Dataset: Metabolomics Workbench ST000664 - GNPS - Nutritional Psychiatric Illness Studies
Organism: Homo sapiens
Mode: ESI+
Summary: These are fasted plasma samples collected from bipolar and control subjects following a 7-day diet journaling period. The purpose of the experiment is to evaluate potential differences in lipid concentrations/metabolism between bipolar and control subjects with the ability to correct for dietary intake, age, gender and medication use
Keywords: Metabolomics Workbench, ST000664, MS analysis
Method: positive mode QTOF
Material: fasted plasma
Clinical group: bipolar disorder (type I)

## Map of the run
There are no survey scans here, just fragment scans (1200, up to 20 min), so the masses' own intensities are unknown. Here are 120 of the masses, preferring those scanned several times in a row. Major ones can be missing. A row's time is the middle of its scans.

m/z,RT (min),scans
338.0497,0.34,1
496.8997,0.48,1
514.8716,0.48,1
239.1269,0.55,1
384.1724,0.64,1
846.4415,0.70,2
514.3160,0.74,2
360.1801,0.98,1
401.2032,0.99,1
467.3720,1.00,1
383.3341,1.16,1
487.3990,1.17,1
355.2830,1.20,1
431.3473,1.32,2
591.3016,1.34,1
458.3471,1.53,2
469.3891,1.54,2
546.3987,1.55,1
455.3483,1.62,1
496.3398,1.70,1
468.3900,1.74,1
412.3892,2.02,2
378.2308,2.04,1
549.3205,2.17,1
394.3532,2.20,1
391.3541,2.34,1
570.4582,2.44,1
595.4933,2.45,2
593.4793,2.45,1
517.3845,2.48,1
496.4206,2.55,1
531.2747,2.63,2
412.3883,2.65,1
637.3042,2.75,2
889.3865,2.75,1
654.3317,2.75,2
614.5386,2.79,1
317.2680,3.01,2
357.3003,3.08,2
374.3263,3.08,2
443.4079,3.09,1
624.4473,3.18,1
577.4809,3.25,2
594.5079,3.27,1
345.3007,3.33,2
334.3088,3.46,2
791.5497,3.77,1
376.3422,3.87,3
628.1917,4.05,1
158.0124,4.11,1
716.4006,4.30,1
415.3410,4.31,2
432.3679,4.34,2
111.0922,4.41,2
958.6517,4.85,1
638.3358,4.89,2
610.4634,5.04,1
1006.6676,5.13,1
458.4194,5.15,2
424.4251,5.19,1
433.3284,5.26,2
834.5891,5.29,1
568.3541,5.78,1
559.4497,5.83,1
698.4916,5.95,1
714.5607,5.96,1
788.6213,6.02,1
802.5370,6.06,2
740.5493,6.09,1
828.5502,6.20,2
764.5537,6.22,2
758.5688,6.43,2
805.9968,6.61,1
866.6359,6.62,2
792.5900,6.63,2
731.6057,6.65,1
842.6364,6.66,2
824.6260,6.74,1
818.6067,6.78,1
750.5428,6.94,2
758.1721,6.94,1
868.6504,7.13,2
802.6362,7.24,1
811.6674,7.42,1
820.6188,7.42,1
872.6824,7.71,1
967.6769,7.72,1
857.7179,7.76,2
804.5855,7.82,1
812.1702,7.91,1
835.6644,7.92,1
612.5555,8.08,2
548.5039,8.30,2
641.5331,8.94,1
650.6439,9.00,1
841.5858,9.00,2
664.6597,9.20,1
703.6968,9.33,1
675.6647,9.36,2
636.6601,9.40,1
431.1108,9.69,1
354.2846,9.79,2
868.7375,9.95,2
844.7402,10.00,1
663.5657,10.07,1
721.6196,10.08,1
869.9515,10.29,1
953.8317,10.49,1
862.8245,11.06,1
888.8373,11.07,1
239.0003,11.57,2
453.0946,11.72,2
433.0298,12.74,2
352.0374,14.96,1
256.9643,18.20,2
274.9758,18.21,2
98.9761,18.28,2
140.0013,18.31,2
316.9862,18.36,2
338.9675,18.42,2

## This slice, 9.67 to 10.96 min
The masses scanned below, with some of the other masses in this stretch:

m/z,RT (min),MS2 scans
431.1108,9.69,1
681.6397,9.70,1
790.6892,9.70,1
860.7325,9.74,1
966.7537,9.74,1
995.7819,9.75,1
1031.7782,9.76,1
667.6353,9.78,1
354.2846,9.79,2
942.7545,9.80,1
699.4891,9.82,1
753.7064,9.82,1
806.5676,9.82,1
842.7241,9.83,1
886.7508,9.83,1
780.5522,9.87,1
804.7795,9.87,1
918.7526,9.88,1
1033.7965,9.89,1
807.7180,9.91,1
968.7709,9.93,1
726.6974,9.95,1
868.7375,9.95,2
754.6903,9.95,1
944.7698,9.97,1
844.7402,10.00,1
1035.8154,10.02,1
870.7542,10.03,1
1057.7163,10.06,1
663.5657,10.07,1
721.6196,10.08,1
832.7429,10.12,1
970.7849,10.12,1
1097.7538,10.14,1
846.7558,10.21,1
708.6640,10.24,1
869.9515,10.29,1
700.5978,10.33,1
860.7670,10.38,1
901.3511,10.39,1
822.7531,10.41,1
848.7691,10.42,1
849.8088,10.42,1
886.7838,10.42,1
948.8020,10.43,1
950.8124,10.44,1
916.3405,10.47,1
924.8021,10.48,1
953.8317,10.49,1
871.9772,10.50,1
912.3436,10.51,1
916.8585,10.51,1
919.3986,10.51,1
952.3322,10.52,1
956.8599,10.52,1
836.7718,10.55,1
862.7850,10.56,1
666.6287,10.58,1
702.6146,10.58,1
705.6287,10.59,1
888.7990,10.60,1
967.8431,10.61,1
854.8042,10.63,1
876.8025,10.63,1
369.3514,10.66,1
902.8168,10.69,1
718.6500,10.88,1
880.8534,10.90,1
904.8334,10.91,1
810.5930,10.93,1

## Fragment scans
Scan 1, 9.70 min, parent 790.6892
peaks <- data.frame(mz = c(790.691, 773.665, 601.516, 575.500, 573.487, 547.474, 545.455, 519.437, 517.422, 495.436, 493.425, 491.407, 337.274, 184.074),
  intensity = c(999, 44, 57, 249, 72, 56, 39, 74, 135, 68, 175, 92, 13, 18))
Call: [M+NH4]+ of TG 46:3, C49H88O6 (rule-based lipid annotation). Only the total of carbons and double bonds is known.
Annotated peaks:
- 790.691 C49H92NO6+ (precursor)
- 773.665 C49H89O6+ (loss of NH3)
- 601.516 C39H69O4+
- 575.500 C37H67O4+
- 573.487 C37H65O4+
- 547.474 C35H63O4+
- 545.455 C35H61O4+
- 519.437 C33H59O4+
- 517.422 C33H57O4+
- 493.425 C31H57O4+
- 491.407 C31H55O4+
- 337.274 C21H37O3+

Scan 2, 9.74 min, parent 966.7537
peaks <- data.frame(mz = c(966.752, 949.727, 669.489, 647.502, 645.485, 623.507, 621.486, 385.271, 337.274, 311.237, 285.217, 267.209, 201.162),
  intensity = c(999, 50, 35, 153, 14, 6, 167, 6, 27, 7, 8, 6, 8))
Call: Lipid: TG 60:13 (C63H96O6, [M+NH4]+).
Annotated peaks:
- 966.752 C63H100NO6+ (precursor)
- 949.727 C63H97O6+ (loss of NH3)
- 669.489 C45H65O4+
- 647.502 C43H67O4+
- 645.485 C43H65O4+
- 621.486 C41H65O4+
- 337.274 C21H37O3+
- 311.237 C22H31O+

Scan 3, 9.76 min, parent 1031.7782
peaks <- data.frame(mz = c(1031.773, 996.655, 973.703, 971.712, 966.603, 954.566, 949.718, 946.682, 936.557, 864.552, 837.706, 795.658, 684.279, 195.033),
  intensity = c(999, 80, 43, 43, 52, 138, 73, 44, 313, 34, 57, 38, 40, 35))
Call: Ion formula probably C67H103N2O6+. This ion alone may not settle the call.

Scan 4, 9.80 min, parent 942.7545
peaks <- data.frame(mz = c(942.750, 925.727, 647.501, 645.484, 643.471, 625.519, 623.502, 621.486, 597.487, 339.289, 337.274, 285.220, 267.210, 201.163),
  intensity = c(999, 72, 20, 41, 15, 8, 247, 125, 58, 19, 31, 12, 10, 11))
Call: Lipid: TG 58:11 (C61H96O6, [M+NH4]+).
Annotated peaks:
- 942.750 C61H100NO6+ (precursor)
- 925.727 C61H97O6+ (loss of NH3)
- 647.501 C43H67O4+
- 645.484 C43H65O4+
- 643.471 C43H63O4+
- 623.502 C41H67O4+
- 621.486 C41H65O4+
- 597.487 C39H65O4+
- 339.289 C21H39O3+
- 337.274 C21H37O3+
- 285.220 C20H29O+
- 267.210 C20H27+
- 201.163 C15H21+

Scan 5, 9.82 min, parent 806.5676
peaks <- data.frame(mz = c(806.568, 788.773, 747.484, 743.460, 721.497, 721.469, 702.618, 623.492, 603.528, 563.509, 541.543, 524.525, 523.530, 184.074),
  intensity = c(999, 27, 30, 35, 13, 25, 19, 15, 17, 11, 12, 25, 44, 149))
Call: Fragments are those of a phosphatidylcholine. Mass fits PC 38:6, C46H80NO8P, as [M+H]+.
Annotated peaks:
- 806.568 C46H81NO8P+ (precursor)
- 721.497 C45H70O5P+
- 184.074 C5H15NO4P+

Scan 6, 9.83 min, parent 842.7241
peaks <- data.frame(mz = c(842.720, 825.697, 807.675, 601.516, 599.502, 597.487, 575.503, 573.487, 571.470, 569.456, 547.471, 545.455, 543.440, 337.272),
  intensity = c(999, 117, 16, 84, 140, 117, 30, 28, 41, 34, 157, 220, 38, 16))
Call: triacylglycerol; TG 50:5; C53H92O6; [M+NH4]+.
Annotated peaks:
- 842.720 C53H96NO6+ (precursor)
- 825.697 C53H93O6+ (loss of NH3)
- 601.516 C39H69O4+
- 599.502 C39H67O4+
- 597.487 C39H65O4+
- 575.503 C37H67O4+
- 573.487 C37H65O4+
- 571.470 C37H63O4+
- 569.456 C37H61O4+
- 547.471 C35H63O4+
- 545.455 C35H61O4+
- 543.440 C35H59O4+
- 337.272 C21H37O3+

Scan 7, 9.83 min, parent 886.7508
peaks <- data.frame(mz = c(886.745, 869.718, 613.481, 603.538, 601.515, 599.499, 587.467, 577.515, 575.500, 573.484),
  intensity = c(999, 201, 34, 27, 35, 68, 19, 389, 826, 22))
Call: Ion formula probably C55H100NO7+.
Annotated peaks:
- 886.745 C55H100NO7+ (precursor)
- 869.718 C55H97O7+ (loss of NH3)
- 613.481 C39H65O5+
- 601.515 C39H69O4+
- 575.500 C37H67O4+

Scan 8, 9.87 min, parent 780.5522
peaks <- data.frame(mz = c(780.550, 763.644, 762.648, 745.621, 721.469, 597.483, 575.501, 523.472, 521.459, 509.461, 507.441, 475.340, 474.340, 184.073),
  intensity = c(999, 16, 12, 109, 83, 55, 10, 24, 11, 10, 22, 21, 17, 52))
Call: Ion formula probably C42H80NNaO8P+. This spectrum alone may not be enough to confirm it.

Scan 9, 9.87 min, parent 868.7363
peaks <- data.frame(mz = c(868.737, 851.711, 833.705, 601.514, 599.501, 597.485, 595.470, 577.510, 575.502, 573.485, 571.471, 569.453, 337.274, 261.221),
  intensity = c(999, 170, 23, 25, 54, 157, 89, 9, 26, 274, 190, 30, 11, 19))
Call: Lipid: TG 52:6 (C55H94O6, [M+NH4]+).
Annotated peaks:
- 868.737 C55H98NO6+ (precursor)
- 851.711 C55H95O6+ (loss of NH3)
- 833.705 C55H93O5+ (loss of H2O + NH3)
- 599.501 C39H67O4+
- 597.485 C39H65O4+
- 595.470 C39H63O4+
- 575.502 C37H67O4+
- 573.485 C37H65O4+
- 571.471 C37H63O4+
- 569.453 C37H61O4+
- 337.274 C21H37O3+
- 261.221 C18H29O+

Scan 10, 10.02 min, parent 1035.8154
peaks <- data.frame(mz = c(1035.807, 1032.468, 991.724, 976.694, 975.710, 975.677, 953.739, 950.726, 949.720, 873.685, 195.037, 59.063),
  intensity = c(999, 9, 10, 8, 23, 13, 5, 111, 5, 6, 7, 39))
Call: Ion formula probably C67H107N2O6+. This ion alone may not settle the call. (p = 0.59).
Annotated peaks:
- 1035.807 C67H107N2O6+ (precursor)
- 950.726 C62H96NO6+ (loss of C5H11N)

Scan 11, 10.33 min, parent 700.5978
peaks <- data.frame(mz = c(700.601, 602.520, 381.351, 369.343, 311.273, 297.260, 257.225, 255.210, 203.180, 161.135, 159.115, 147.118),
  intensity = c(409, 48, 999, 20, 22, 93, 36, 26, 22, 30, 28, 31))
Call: [M+NH4]+ of C48H74O2; a weak lead is CCC=CCC=CCC=CCC=CCC=CCCCC(=O)OC1CCC2(C)C(=CCC3C2CCC2(C)C(C(C)C=CC(C)C(C)C)CCC32)C1 or something close to it. (p = 0.60). Class: Steroids and steroid derivatives.
Annotated peaks:
- 700.601 C48H78NO2+ (precursor)
- 381.351 C28H45+
- 297.260 C22H33+

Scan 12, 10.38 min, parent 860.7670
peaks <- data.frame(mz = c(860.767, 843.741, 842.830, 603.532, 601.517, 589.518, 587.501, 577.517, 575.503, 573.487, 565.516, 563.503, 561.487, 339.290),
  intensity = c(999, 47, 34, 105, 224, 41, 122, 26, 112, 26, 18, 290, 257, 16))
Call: Lipid: TG 51:3 (C54H98O6, [M+NH4]+). Sum composition; the individual chains are not resolved.
Annotated peaks:
- 860.767 C54H102NO6+ (precursor)
- 843.741 C54H99O6+ (loss of NH3)
- 603.532 C39H71O4+
- 601.517 C39H69O4+
- 589.518 C38H69O4+
- 587.501 C38H67O4+
- 577.517 C37H69O4+
- 575.503 C37H67O4+
- 573.487 C37H65O4+
- 565.516 C36H69O4+
- 563.503 C36H67O4+
- 561.487 C36H65O4+
- 339.290 C21H39O3+

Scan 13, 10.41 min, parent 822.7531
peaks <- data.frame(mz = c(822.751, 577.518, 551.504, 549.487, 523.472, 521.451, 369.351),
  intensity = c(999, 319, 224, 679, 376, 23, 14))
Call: [M+NH4]+ of TG 48:1, C51H96O6 (rule-based lipid annotation).
Annotated peaks:
- 822.751 C51H100NO6+ (precursor)
- 577.518 C37H69O4+
- 551.504 C35H67O4+
- 549.487 C35H65O4+
- 523.472 C33H63O4+

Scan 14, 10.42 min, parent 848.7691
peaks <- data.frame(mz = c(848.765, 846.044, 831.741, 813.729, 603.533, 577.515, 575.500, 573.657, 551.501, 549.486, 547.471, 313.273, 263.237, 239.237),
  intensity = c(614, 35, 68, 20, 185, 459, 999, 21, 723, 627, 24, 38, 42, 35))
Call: triacylglycerol; TG 50:2; C53H98O6; [M+NH4]+.
Annotated peaks:
- 848.765 C53H102NO6+ (precursor)
- 831.741 C53H99O6+ (loss of NH3)
- 603.533 C39H71O4+
- 577.515 C37H69O4+
- 575.500 C37H67O4+
- 551.501 C35H67O4+
- 549.486 C35H65O4+
- 263.237 C18H31O+

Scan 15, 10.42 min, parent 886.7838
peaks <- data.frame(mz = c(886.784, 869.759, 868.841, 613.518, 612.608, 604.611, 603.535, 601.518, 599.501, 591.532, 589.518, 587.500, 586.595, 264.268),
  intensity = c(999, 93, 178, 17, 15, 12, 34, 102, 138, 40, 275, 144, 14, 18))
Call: triacylglycerol; TG 53:4; C56H100O6; [M+NH4]+.
Annotated peaks:
- 886.784 C56H104NO6+ (precursor)
- 869.759 C56H101O6+ (loss of NH3)
- 613.518 C40H69O4+
- 612.608 C42H78NO+
- 603.535 C39H71O4+
- 601.518 C39H69O4+
- 599.501 C39H67O4+
- 591.532 C38H71O4+
- 589.518 C38H69O4+
- 587.500 C38H67O4+
- 586.595 C40H76NO+
- 264.268 C18H34N+

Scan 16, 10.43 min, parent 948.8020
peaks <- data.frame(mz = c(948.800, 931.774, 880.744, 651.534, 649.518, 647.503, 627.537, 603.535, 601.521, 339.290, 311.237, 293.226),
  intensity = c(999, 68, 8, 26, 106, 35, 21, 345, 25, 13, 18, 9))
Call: Level 3: TG 58:8 | C61H102O6 | [M+NH4]+.
Annotated peaks:
- 948.800 C61H106NO6+ (precursor)
- 931.774 C61H103O6+ (loss of NH3)
- 651.534 C43H71O4+
- 649.518 C43H69O4+
- 647.503 C43H67O4+
- 627.537 C41H71O4+
- 603.535 C39H71O4+
- 601.521 C39H69O4+
- 311.237 C22H31O+

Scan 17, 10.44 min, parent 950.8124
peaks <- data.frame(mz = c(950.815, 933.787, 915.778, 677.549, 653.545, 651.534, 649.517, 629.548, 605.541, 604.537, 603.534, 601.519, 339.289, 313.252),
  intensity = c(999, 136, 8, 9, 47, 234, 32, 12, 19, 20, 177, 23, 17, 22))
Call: triacylglycerol; TG 58:7; C61H104O6; [M+NH4]+.
Annotated peaks:
- 950.815 C61H108NO6+ (precursor)
- 933.787 C61H105O6+ (loss of NH3)
- 651.534 C43H71O4+
- 649.517 C43H69O4+
- 629.548 C41H73O4+
- 603.534 C39H71O4+
- 601.519 C39H69O4+
- 339.289 C21H39O3+
- 313.252 C22H33O+

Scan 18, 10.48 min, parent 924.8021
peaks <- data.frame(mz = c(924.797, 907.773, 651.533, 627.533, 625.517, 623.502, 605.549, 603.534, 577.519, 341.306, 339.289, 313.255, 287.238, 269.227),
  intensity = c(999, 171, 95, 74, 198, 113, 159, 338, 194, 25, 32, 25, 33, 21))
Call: [M+NH4]+ of TG 56:6, C59H102O6 (rule-based lipid annotation). Only the total of carbons and double bonds is known.
Annotated peaks:
- 924.797 C59H106NO6+ (precursor)
- 907.773 C59H103O6+ (loss of NH3)
- 651.533 C43H71O4+
- 627.533 C41H71O4+
- 625.517 C41H69O4+
- 623.502 C41H67O4+
- 605.549 C39H73O4+
- 603.534 C39H71O4+
- 577.519 C37H69O4+
- 341.306 C21H41O3+
- 339.289 C21H39O3+
- 313.255 C22H33O+
- 287.238 C20H31O+
- 269.227 C20H29+

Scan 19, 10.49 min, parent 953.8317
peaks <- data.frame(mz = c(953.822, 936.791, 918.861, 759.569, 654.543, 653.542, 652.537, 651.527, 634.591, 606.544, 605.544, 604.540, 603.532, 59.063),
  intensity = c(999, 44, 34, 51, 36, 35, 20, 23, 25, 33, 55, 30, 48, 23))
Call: Ion formula probably C60H109N2O6+. This ion alone may not settle the call. (p = 0.87).
Annotated peaks:
- 953.822 C60H109N2O6+ (precursor)
- 654.543 C42H72NO4+
- 653.542 C38H73N2O6+
- 651.527 C38H71N2O6+
- 634.591 C44H76NO+
- 606.544 C38H72NO4+

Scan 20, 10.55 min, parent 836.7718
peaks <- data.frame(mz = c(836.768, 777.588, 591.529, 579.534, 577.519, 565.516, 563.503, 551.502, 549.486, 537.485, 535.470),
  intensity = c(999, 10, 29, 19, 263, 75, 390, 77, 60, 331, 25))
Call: Level 3: TG 49:1 | C52H98O6 | [M+NH4]+. Only the total of carbons and double bonds is known.
Annotated peaks:
- 836.768 C52H102NO6+ (precursor)
- 579.534 C37H71O4+
- 577.519 C37H69O4+
- 565.516 C36H69O4+
- 563.503 C36H67O4+
- 551.502 C35H67O4+
- 549.486 C35H65O4+
- 537.485 C34H65O4+
- 535.470 C34H63O4+

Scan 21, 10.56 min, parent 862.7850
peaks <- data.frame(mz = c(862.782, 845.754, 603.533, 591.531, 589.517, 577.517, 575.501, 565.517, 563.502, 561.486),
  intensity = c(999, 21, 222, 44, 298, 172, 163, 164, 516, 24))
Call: Lipid: TG 51:2 (C54H100O6, [M+NH4]+).
Annotated peaks:
- 862.782 C54H104NO6+ (precursor)
- 845.754 C54H101O6+ (loss of NH3)
- 603.533 C39H71O4+
- 591.531 C38H71O4+
- 589.517 C38H69O4+
- 577.517 C37H69O4+
- 575.501 C37H67O4+
- 565.517 C36H69O4+
- 563.502 C36H67O4+
- 561.486 C36H65O4+

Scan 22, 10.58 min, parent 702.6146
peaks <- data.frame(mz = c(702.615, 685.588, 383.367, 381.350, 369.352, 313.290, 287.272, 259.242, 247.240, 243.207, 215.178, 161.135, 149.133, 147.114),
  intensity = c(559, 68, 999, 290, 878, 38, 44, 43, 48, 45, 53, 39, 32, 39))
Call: [M+NH4]+ of CE 21:5, C48H76O2 (rule-based lipid annotation).
Annotated peaks:
- 702.615 C48H80NO2+ (precursor)
- 685.588 C48H77O2+ (loss of NH3)
- 383.367 C28H47+
- 381.350 C28H45+
- 369.352 C27H45+
- 287.272 C21H35+
- 259.242 C19H31+
- 247.240 C18H31+
- 215.178 C16H23+

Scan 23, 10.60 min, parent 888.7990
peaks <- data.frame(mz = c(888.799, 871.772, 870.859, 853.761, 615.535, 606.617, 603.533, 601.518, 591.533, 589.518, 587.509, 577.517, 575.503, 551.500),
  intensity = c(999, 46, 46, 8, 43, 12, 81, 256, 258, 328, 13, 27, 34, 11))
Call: Lipid: TG 53:3 (C56H102O6, [M+NH4]+).
Annotated peaks:
- 888.799 C56H106NO6+ (precursor)
- 871.772 C56H103O6+ (loss of NH3)
- 615.535 C40H71O4+
- 603.533 C39H71O4+
- 601.518 C39H69O4+
- 591.533 C38H71O4+
- 589.518 C38H69O4+
- 577.517 C37H69O4+
- 575.503 C37H67O4+

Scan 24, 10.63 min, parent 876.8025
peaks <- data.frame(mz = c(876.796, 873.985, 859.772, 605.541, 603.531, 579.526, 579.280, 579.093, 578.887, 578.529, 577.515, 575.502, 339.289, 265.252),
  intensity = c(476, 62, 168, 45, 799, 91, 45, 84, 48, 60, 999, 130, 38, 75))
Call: Level 3: TG 52:2 | C55H102O6 | [M+NH4]+.
Annotated peaks:
- 876.796 C55H106NO6+ (precursor)
- 859.772 C55H103O6+ (loss of NH3)
- 603.531 C39H71O4+
- 577.515 C37H69O4+
- 575.502 C37H67O4+
- 265.252 C18H33O+

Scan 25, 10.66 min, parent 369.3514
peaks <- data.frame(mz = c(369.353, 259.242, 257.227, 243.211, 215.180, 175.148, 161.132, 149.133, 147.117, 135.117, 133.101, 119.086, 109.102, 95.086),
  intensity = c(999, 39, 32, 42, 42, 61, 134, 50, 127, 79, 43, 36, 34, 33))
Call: Ion formula C27H45+; adduct and structure open. (p = 1.00). Class: Steroids and steroid derivatives.
Annotated peaks:
- 369.353 C27H45+ (precursor)
- 259.242 C19H31+
- 257.227 C19H29+
- 243.211 C18H27+
- 215.180 C16H23+
- 175.148 C13H19+
- 161.132 C12H17+
- 149.133 C11H17+
- 147.117 C11H15+
- 135.117 C10H15+
- 133.101 C10H13+
- 119.086 C9H11+
- 109.102 C8H13+
- 95.086 C7H11+

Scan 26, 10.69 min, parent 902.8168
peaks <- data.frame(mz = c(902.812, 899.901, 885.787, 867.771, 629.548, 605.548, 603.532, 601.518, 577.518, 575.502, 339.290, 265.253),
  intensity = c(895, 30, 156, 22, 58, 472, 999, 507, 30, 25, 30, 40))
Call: Level 3: TG 54:3 | C57H104O6 | [M+NH4]+. Only the total of carbons and double bonds is known.
Annotated peaks:
- 902.812 C57H108NO6+ (precursor)
- 885.787 C57H105O6+ (loss of NH3)
- 629.548 C41H73O4+
- 605.548 C39H73O4+
- 603.532 C39H71O4+
- 601.518 C39H69O4+

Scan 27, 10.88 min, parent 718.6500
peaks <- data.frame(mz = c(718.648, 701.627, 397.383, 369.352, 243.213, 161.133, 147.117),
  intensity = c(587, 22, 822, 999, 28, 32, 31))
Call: CE 22:4, C49H80O2, [M+NH4]+; cholesteryl ester by its class-specific fragments. The chain is known only by its carbons and double bonds.
Annotated peaks:
- 718.648 C49H84NO2+ (precursor)
- 397.383 C29H49+
- 369.352 C27H45+

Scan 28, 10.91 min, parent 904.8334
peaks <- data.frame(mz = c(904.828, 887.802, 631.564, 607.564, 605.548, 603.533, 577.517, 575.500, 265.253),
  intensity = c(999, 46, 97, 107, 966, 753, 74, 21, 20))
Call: triacylglycerol; TG 54:2; C57H106O6; [M+NH4]+.
Annotated peaks:
- 904.828 C57H110NO6+ (precursor)
- 887.802 C57H107O6+ (loss of NH3)
- 631.564 C41H75O4+
- 607.564 C39H75O4+
- 605.548 C39H73O4+
- 603.533 C39H71O4+
- 577.517 C37H69O4+

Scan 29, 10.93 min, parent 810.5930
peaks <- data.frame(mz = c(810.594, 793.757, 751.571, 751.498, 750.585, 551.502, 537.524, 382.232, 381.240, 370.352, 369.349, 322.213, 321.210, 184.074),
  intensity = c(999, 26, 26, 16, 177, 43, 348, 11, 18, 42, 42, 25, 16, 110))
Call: Ion formula probably C46H85NO8P+. A better scan would help confirm this. (p = 0.57).
Annotated peaks:
- 810.594 C46H85NO8P+ (precursor)
- 751.571 C44H80O7P+ (loss of C2H5NO)
- 551.502 C35H67O4+
- 537.524 C35H69O3+
- 381.240 C18H38O6P+
- 369.349 C27H45+
- 322.213 C15H33NO4P+
- 184.074 C5H15NO4P+

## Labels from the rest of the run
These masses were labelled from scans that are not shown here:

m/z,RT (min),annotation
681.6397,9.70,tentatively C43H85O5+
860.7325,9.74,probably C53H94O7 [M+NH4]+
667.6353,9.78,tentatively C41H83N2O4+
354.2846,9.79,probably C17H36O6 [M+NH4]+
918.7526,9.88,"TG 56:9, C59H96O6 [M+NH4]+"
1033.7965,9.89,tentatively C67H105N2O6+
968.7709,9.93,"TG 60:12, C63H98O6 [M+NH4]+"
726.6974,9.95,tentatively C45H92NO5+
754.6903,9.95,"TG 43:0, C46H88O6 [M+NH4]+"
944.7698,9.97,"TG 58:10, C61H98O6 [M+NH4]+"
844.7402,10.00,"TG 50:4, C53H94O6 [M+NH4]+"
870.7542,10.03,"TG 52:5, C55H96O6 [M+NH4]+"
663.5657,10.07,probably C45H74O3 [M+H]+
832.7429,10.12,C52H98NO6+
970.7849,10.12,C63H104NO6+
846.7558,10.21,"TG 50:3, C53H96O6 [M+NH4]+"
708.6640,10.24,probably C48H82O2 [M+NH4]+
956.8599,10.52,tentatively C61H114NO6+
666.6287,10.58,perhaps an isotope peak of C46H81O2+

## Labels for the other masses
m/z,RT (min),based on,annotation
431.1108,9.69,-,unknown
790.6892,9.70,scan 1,"TG 46:3, C49H88O6 [M+NH4]+"
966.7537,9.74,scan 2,"TG 60:13, C63H96O6 [M+NH4]+"
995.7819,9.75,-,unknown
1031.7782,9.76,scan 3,tentatively C67H103N2O6+
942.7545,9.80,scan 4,"TG 58:11, C61H96O6 [M+NH4]+"
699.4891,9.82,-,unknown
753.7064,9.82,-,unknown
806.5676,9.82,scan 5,"PC 38:6, C46H80NO8P [M+H]+"
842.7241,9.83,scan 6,"TG 50:5, C53H92O6 [M+NH4]+"
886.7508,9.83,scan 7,tentatively C55H100NO7+
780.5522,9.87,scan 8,tentatively C42H80NNaO8P+
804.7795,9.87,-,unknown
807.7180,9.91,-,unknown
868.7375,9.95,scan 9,"TG 52:6, C55H94O6 [M+NH4]+"
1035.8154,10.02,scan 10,tentatively C67H107N2O6+
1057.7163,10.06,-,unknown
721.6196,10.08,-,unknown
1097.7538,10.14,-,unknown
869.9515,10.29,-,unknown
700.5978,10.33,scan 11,"tentatively CCC=CCC=CCC=CCC=CCC=CCCCC(=O)OC1CCC2(C)C(=CCC3C2CCC2(C)C(C(C)C=CC(C)C(C)C)CCC32)C1 or an isomer, C48H74O2 [M+NH4]+"
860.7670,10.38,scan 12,"TG 51:3, C54H98O6 [M+NH4]+"
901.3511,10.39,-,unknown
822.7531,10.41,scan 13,"TG 48:1, C51H96O6 [M+NH4]+"
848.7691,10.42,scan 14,"TG 50:2, C53H98O6 [M+NH4]+"
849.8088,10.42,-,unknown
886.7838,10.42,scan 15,"TG 53:4, C56H100O6 [M+NH4]+"
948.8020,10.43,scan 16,"TG 58:8, C61H102O6 [M+NH4]+"
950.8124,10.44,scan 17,"TG 58:7, C61H104O6 [M+NH4]+"
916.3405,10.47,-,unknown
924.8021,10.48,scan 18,"TG 56:6, C59H102O6 [M+NH4]+"
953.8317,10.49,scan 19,tentatively C60H109N2O6+
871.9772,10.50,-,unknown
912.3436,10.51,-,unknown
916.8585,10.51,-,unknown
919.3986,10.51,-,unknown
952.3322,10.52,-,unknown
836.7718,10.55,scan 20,"TG 49:1, C52H98O6 [M+NH4]+"
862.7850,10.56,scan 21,"TG 51:2, C54H100O6 [M+NH4]+"
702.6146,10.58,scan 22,"CE 21:5, C48H76O2 [M+NH4]+"
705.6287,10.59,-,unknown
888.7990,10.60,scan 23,"TG 53:3, C56H102O6 [M+NH4]+"
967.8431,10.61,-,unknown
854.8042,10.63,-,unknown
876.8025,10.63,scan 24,"TG 52:2, C55H102O6 [M+NH4]+"
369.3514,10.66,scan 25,C27H45+
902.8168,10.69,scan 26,"TG 54:3, C57H104O6 [M+NH4]+"
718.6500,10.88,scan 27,"CE 22:4, C49H80O2 [M+NH4]+"
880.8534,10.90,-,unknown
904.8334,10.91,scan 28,"TG 54:2, C57H106O6 [M+NH4]+"
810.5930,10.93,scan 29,tentatively C46H85NO8P+